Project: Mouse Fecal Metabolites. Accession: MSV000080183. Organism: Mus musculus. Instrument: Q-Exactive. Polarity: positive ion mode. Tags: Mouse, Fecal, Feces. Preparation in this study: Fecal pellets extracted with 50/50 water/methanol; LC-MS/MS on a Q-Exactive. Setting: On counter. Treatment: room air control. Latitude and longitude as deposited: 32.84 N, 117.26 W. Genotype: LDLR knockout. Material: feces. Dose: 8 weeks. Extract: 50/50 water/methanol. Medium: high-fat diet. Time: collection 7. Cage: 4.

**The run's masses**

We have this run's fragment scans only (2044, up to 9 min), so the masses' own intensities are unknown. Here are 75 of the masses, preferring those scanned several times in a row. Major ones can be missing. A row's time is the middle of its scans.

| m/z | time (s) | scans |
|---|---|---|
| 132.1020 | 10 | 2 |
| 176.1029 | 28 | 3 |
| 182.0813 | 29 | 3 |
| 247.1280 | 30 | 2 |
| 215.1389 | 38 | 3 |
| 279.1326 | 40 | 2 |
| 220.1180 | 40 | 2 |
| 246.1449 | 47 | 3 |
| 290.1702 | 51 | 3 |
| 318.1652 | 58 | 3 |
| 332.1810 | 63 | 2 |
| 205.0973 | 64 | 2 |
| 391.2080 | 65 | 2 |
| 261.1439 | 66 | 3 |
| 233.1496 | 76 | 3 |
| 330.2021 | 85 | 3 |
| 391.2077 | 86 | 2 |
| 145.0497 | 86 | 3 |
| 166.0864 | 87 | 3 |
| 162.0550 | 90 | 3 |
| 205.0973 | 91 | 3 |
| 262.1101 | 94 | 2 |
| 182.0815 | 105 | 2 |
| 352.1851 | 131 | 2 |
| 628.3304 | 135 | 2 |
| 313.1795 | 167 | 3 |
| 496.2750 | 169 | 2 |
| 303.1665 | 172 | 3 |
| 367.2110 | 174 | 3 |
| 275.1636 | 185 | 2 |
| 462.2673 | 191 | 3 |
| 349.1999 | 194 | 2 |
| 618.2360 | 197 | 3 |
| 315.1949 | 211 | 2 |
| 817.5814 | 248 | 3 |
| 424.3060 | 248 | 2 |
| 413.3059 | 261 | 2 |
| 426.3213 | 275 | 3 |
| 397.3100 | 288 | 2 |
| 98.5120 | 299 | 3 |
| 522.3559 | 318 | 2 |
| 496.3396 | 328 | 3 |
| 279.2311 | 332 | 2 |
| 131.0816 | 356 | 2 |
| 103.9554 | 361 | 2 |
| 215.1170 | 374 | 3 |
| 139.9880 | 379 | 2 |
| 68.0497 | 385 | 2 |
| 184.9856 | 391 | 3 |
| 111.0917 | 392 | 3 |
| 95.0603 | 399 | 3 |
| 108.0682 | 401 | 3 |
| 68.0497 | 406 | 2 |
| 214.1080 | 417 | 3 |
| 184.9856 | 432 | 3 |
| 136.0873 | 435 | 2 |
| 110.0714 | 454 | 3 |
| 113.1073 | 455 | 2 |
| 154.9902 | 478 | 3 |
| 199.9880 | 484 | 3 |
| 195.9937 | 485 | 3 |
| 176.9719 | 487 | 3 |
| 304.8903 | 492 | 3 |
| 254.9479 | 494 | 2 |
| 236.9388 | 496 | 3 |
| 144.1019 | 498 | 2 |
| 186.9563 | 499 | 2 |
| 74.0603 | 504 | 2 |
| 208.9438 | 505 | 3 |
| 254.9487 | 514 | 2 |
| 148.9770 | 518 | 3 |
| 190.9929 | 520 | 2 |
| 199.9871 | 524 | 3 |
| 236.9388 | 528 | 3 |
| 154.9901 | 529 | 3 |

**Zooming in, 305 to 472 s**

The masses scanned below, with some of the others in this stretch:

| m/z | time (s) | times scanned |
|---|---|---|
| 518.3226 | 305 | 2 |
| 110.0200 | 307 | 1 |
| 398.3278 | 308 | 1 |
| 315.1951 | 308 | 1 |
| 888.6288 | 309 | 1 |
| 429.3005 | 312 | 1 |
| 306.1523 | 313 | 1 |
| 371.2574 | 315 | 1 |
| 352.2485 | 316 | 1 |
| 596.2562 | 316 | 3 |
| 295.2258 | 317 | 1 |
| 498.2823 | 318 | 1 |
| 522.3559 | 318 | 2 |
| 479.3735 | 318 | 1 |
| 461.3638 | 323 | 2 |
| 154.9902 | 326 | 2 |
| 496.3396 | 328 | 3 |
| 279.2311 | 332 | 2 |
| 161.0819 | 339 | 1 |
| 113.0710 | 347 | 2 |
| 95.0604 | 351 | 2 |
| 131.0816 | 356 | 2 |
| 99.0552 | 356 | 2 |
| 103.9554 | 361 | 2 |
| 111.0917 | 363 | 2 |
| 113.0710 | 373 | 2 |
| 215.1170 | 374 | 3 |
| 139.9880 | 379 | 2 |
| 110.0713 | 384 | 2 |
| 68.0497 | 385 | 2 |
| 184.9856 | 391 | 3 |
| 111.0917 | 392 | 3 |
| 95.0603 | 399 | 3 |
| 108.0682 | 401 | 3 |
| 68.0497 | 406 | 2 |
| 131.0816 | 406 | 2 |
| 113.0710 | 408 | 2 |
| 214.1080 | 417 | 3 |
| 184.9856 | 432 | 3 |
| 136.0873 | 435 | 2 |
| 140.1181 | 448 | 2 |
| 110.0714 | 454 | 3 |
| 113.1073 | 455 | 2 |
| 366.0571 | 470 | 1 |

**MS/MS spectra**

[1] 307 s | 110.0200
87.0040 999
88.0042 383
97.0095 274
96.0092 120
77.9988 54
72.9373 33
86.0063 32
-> Likely inorganic or metal-containing ion. A better scan would help confirm this. (p = 0.89)

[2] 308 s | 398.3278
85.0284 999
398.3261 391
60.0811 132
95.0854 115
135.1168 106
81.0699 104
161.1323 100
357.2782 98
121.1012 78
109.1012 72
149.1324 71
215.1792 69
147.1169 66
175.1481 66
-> Tentative composition C23H44NO4+. (p = 0.88). Likely class: Fatty Acyls.
Peak formulas, by exact mass: m/z 60.0811 C3H10N+; m/z 81.0699 C6H9+; m/z 85.0284 C4H5O2+; m/z 95.0854 C7H11+; m/z 109.1012 C8H13+; m/z 121.1012 C9H13+; m/z 135.1168 C10H15+; m/z 147.1169 C11H15+; m/z 149.1324 C11H17+; m/z 161.1323 C12H17+; m/z 175.1481 C13H19+; m/z 215.1792 C16H23+; m/z 398.3261 C23H44NO4+ precursor

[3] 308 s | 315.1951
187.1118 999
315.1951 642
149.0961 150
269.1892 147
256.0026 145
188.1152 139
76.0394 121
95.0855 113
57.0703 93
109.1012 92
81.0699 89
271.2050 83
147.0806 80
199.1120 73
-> Tentatively CC(C)c1ccc2c(c1)C(=O)CC1C(C)(C(=O)O)CCCC21C (C20H26O3, [M+H]+). (p = 0.55). Likely class: Prenol lipids.
Possible structures for C20H26O3 [M+H]+ (probability): CC(C)c1ccc2c(c1)C(=O)CC1C(C)(C(=O)O)CCCC21C (0.55); CC(C)c1ccc2c(c1)C(=O)CC1C(C)(OC=O)CCCC21C (0.19); 12-Oxograndiflorenic acid, C=C1CC23CCC4C(C)(C(=O)O)CCCC4(C)C2=CC(=O)C1C3 (0.10); CC(C)c1ccc2c(c1)C(=O)CC1(C)C(C(=O)O)CCCC21C (0.04); other (0.12)
Peak formulas, by exact mass: m/z 57.0703 C4H9+; m/z 81.0699 C6H9+; m/z 95.0855 C7H11+; m/z 109.1012 C8H13+; m/z 147.0806 C10H11O+ loss of C10H16O2; m/z 149.0961 C10H13O+ loss of C10H14O2; m/z 187.1118 C13H15O+ loss of C7H12O2; m/z 199.1120 C14H15O+ loss of C6H12O2; m/z 269.1892 C19H25O+ loss of CH2O2; m/z 271.2050 C19H27O+ loss of CO2; m/z 315.1951 C20H27O3+ precursor

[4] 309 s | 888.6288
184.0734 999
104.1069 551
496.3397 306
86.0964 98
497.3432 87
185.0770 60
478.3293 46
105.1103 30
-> Tentative composition C48H91NO11P+. A better scan would help confirm this. (p = 0.73).
Peak formulas, by exact mass: m/z 86.0964 C5H12N+; m/z 104.1069 C5H14NO+; m/z 184.0734 C5H15NO4P+; m/z 496.3397 C24H51NO7P+

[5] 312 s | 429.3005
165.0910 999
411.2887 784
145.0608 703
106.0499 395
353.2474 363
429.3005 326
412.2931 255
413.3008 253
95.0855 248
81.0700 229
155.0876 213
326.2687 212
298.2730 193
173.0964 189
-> Tentative composition C27H41O4+. (p = 0.74).
Peak formulas, by exact mass: m/z 81.0700 C6H9+; m/z 95.0855 C7H11+; m/z 165.0910 C10H13O2+; m/z 173.0964 C12H13O+; m/z 353.2474 C24H33O2+ loss of C3H8O2; m/z 411.2887 C27H39O3+ loss of H2O; m/z 429.3005 C27H41O4+ precursor

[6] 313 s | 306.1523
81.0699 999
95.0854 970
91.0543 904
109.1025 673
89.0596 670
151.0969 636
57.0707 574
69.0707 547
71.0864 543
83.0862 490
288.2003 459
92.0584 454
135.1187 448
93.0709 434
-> Tentative composition C13H24NO7+. This spectrum alone may not be enough to confirm it. (p = 0.53).
Peak formulas, by exact mass: m/z 57.0707 C4H9+; m/z 69.0707 C5H9+; m/z 71.0864 C5H11+; m/z 81.0699 C6H9+; m/z 83.0862 C6H11+; m/z 89.0596 C4H9O2+; m/z 91.0543 C7H7+; m/z 93.0709 C7H9+; m/z 95.0854 C7H11+; m/z 109.1025 C8H13+ loss of C5H11NO7; m/z 151.0969 C6H15O4+ loss of C7H9NO3

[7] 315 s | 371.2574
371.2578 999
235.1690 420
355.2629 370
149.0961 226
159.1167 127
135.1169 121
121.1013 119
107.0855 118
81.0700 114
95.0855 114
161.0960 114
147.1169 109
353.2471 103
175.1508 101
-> Likely 3-oxochola-4,6-dien-24-oate, CC(CCC(=O)O)C1CCC2C3C=CC4=CC(=O)CCC4(C)C3CCC12C (C24H34O3, [M+H]+). (p = 0.85). Likely class: Steroids and steroid derivatives.
Possible structures for C24H34O3 [M+H]+ (probability): 3-oxochola-4,6-dien-24-oate, CC(CCC(=O)O)C1CCC2C3C=CC4=CC(=O)CCC4(C)C3CCC12C (0.85); C=CCC1CC2=CC(=O)CCC2(C)C2CCC3(C)C(CC(=O)O)CCC3C12 (0.03); other (0.12)
Peak formulas, by exact mass: m/z 81.0700 C6H9+; m/z 95.0855 C7H11+; m/z 107.0855 C8H11+; m/z 121.1013 C9H13+; m/z 135.1169 C10H15+; m/z 147.1169 C11H15+; m/z 149.0961 C10H13O+; m/z 159.1167 C12H15+; m/z 161.0960 C11H13O+; m/z 235.1690 C15H23O2+ loss of C9H12O; m/z 353.2471 C24H33O2+ loss of H2O; m/z 371.2578 C24H35O3+ precursor

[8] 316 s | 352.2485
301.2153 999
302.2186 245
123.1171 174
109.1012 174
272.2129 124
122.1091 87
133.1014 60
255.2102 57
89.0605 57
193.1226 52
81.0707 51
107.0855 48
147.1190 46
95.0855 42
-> Tentative composition C20H34NO4+.

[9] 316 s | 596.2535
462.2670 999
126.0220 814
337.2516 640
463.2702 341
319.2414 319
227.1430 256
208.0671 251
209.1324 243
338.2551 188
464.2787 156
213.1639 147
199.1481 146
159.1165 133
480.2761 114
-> [M+H]+ of C26H45NO10S2; a weak lead is 3-Sulfocholyltaurine, CC(CCC(=O)NCCS(=O)(=O)O)C1CCC2C3C(O)CC4CC(OS(=O)(=O)O)CCC4(C)C3CC(O)C12C or something close to it. (p = 0.52). Likely class: Steroids and steroid derivatives.
Possible structures for C26H45NO10S2 [M+H]+ (probability): 3-Sulfocholyltaurine, CC(CCC(=O)NCCS(=O)(=O)O)C1CCC2C3C(O)CC4CC(OS(=O)(=O)O)CCC4(C)C3CC(O)C12C (0.40); CC(CCC(=O)NCCS(=O)(=O)O)C1CCC2C3C(OS(=O)(=O)O)CC4CC(O)CCC4(C)C3CC(O)C12C (0.13); CC(CCC(=O)NCCS(=O)(=O)O)C1CCC2C3C(OS(=O)(=O)O)C(O)C4CC(O)CCC4(C)C3CCC12C (0.06); other (0.41)
Peak formulas, by exact mass: m/z 126.0220 C2H8NO3S+; m/z 159.1165 C12H15+; m/z 199.1481 C15H19+; m/z 209.1324 C16H17+; m/z 213.1639 C16H21+; m/z 227.1430 C16H19O+; m/z 319.2414 C24H31+; m/z 337.2516 C24H33O+

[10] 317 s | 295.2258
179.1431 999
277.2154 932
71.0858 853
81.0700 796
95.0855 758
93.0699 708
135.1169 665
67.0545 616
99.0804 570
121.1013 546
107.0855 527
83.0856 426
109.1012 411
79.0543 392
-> Ion C18H31O3+, likely [M+H]+ of C18H30O3; structure open. (p = 0.95). Likely class: Fatty Acyls.
Peak formulas, by exact mass: m/z 67.0545 C5H7+; m/z 71.0858 C5H11+; m/z 79.0543 C6H7+; m/z 81.0700 C6H9+; m/z 83.0856 C6H11+; m/z 93.0699 C7H9+; m/z 95.0855 C7H11+; m/z 99.0804 C6H11O+ loss of C12H20O2; m/z 107.0855 C8H11+ loss of C10H20O3; m/z 109.1012 C8H13+ loss of C10H18O3; m/z 121.1013 C9H13+ loss of C9H18O3; m/z 135.1169 C10H15+ loss of C8H16O3; m/z 179.1431 C12H19O+ loss of C6H12O2; m/z 277.2154 C18H29O2+ loss of H2O

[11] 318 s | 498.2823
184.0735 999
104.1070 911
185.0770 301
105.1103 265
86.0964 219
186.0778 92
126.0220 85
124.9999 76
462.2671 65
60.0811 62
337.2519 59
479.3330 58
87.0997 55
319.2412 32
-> Low-mass fragments fit 104.1070 C5H14NO+, 86.0964 C5H12N+, 60.0811 C3H10N+. Commonly read as 104.1070 (choline), though other structures fit.

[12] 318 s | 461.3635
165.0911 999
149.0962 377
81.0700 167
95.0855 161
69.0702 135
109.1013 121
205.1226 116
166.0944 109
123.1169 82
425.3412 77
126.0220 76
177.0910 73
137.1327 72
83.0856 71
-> Ion C29H49O4+, likely [M+H]+ of C29H48O4; structure open. (p = 0.90). Likely class: Prenol lipids.
Possible structures for C29H48O4 [M+H]+ (probability): 13'-carboxy-alpha-tocopherol, Cc1c(C)c2c(c(C)c1O)CCC(C)(CCCC(C)CCCC(C)CCCC(C)C(=O)O)O2 (0.25); CC(=CCCC(C)(O)CCc1c(C)c(O)c(C)c(C)c1O)CCC=C(C)CCCC(C)(C)O (0.04); other (0.71)
Peak formulas, by exact mass: m/z 69.0702 C5H9+; m/z 81.0700 C6H9+; m/z 83.0856 C6H11+; m/z 95.0855 C7H11+; m/z 109.1013 C8H13+; m/z 123.1169 C9H15+; m/z 137.1327 C10H17+; m/z 149.0962 C10H13O+; m/z 165.0911 C10H13O2+; m/z 177.0910 C11H13O2+; m/z 205.1226 C13H17O2+; m/z 425.3412 C29H45O2+ loss of 2 H2O

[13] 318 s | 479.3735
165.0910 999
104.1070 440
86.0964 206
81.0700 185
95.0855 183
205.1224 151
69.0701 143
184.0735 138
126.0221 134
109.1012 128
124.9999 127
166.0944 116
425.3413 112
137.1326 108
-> Precursor loses 3 H2O to 425.3413. Low-mass fragments fit 137.1326 C10H17+, 109.1012 C8H13+, 104.1070 C5H14NO+, 95.0855 C7H11+, 86.0964 C5H12N+, 81.0700 C6H9+, 69.0701 C5H9+. Commonly read as 104.1070 (choline), though other structures fit.

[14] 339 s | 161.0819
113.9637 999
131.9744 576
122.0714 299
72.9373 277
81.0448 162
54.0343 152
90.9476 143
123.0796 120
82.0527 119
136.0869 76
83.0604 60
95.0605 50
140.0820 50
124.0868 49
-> Composition C8H9N4+; not identified further. Some main peaks are unassigned, so the spectrum may be mixed.

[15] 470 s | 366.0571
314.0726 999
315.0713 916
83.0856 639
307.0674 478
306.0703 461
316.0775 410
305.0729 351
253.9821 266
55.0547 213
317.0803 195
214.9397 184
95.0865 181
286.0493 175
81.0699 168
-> Low-mass fragments fit 95.0865 C7H11+, 83.0856 C6H11+, 81.0699 C6H9+, 55.0547 C4H7+.

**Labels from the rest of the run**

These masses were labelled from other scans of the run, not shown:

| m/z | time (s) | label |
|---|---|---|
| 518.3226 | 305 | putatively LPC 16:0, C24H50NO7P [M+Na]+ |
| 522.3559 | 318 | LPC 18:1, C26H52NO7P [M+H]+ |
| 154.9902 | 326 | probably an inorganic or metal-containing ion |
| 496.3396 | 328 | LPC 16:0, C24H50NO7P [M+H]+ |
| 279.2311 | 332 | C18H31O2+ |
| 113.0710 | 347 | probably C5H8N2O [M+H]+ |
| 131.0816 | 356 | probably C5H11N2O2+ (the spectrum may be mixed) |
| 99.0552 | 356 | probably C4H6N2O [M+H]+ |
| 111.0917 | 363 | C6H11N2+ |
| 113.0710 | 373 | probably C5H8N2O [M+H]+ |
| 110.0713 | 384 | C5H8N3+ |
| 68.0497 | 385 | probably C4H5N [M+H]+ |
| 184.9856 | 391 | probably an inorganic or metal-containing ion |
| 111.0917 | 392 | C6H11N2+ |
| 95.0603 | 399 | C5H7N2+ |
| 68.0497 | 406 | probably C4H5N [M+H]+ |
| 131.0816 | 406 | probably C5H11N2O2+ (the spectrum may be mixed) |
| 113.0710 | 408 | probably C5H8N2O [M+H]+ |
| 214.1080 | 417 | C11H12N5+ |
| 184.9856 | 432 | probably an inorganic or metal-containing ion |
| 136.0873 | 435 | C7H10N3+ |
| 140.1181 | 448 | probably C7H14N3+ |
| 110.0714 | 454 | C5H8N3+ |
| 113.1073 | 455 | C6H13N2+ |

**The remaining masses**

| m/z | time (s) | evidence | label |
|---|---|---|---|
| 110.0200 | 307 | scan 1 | probably an inorganic or metal-containing ion |
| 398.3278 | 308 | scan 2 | tentatively C23H44NO4+ |
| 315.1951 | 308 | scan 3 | tentatively CC(C)c1ccc2c(c1)C(=O)CC1C(C)(C(=O)O)CCCC21C, C20H26O3 [M+H]+ |
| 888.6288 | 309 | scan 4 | tentatively C48H91NO11P+ |
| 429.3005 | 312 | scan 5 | tentatively C27H41O4+ |
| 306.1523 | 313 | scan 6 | tentatively C13H24NO7+ |
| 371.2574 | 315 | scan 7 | likely 3-oxochola-4,6-dien-24-oate, C24H34O3 [M+H]+ |
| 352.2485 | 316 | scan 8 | tentatively C20H34NO4+ |
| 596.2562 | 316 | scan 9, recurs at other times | tentatively 3-Sulfocholyltaurine or an isomer, C26H45NO10S2 [M+H]+ (perhaps background, or a peak's tail) |
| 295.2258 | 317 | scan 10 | probably C18H30O3 [M+H]+ |
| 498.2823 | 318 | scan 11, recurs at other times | not assigned (perhaps background, or a peak's tail) |
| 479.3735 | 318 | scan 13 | not assigned |
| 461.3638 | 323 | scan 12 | probably C29H48O4 [M+H]+ |
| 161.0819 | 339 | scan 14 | probably C8H9N4+ (the spectrum may be mixed) |
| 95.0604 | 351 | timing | probably [M+H-H2O]+ of the molecule that gives 113.0710 (C5H8N2O) |
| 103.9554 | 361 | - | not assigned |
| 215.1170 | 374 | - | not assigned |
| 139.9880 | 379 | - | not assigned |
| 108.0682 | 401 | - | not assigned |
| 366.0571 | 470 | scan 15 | not assigned |

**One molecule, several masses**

- At 347 s, 2 masses probably come from one molecule, C5H8N2O: 113.0710 [M+H]+ and 95.0604 [M+H-H2O]+.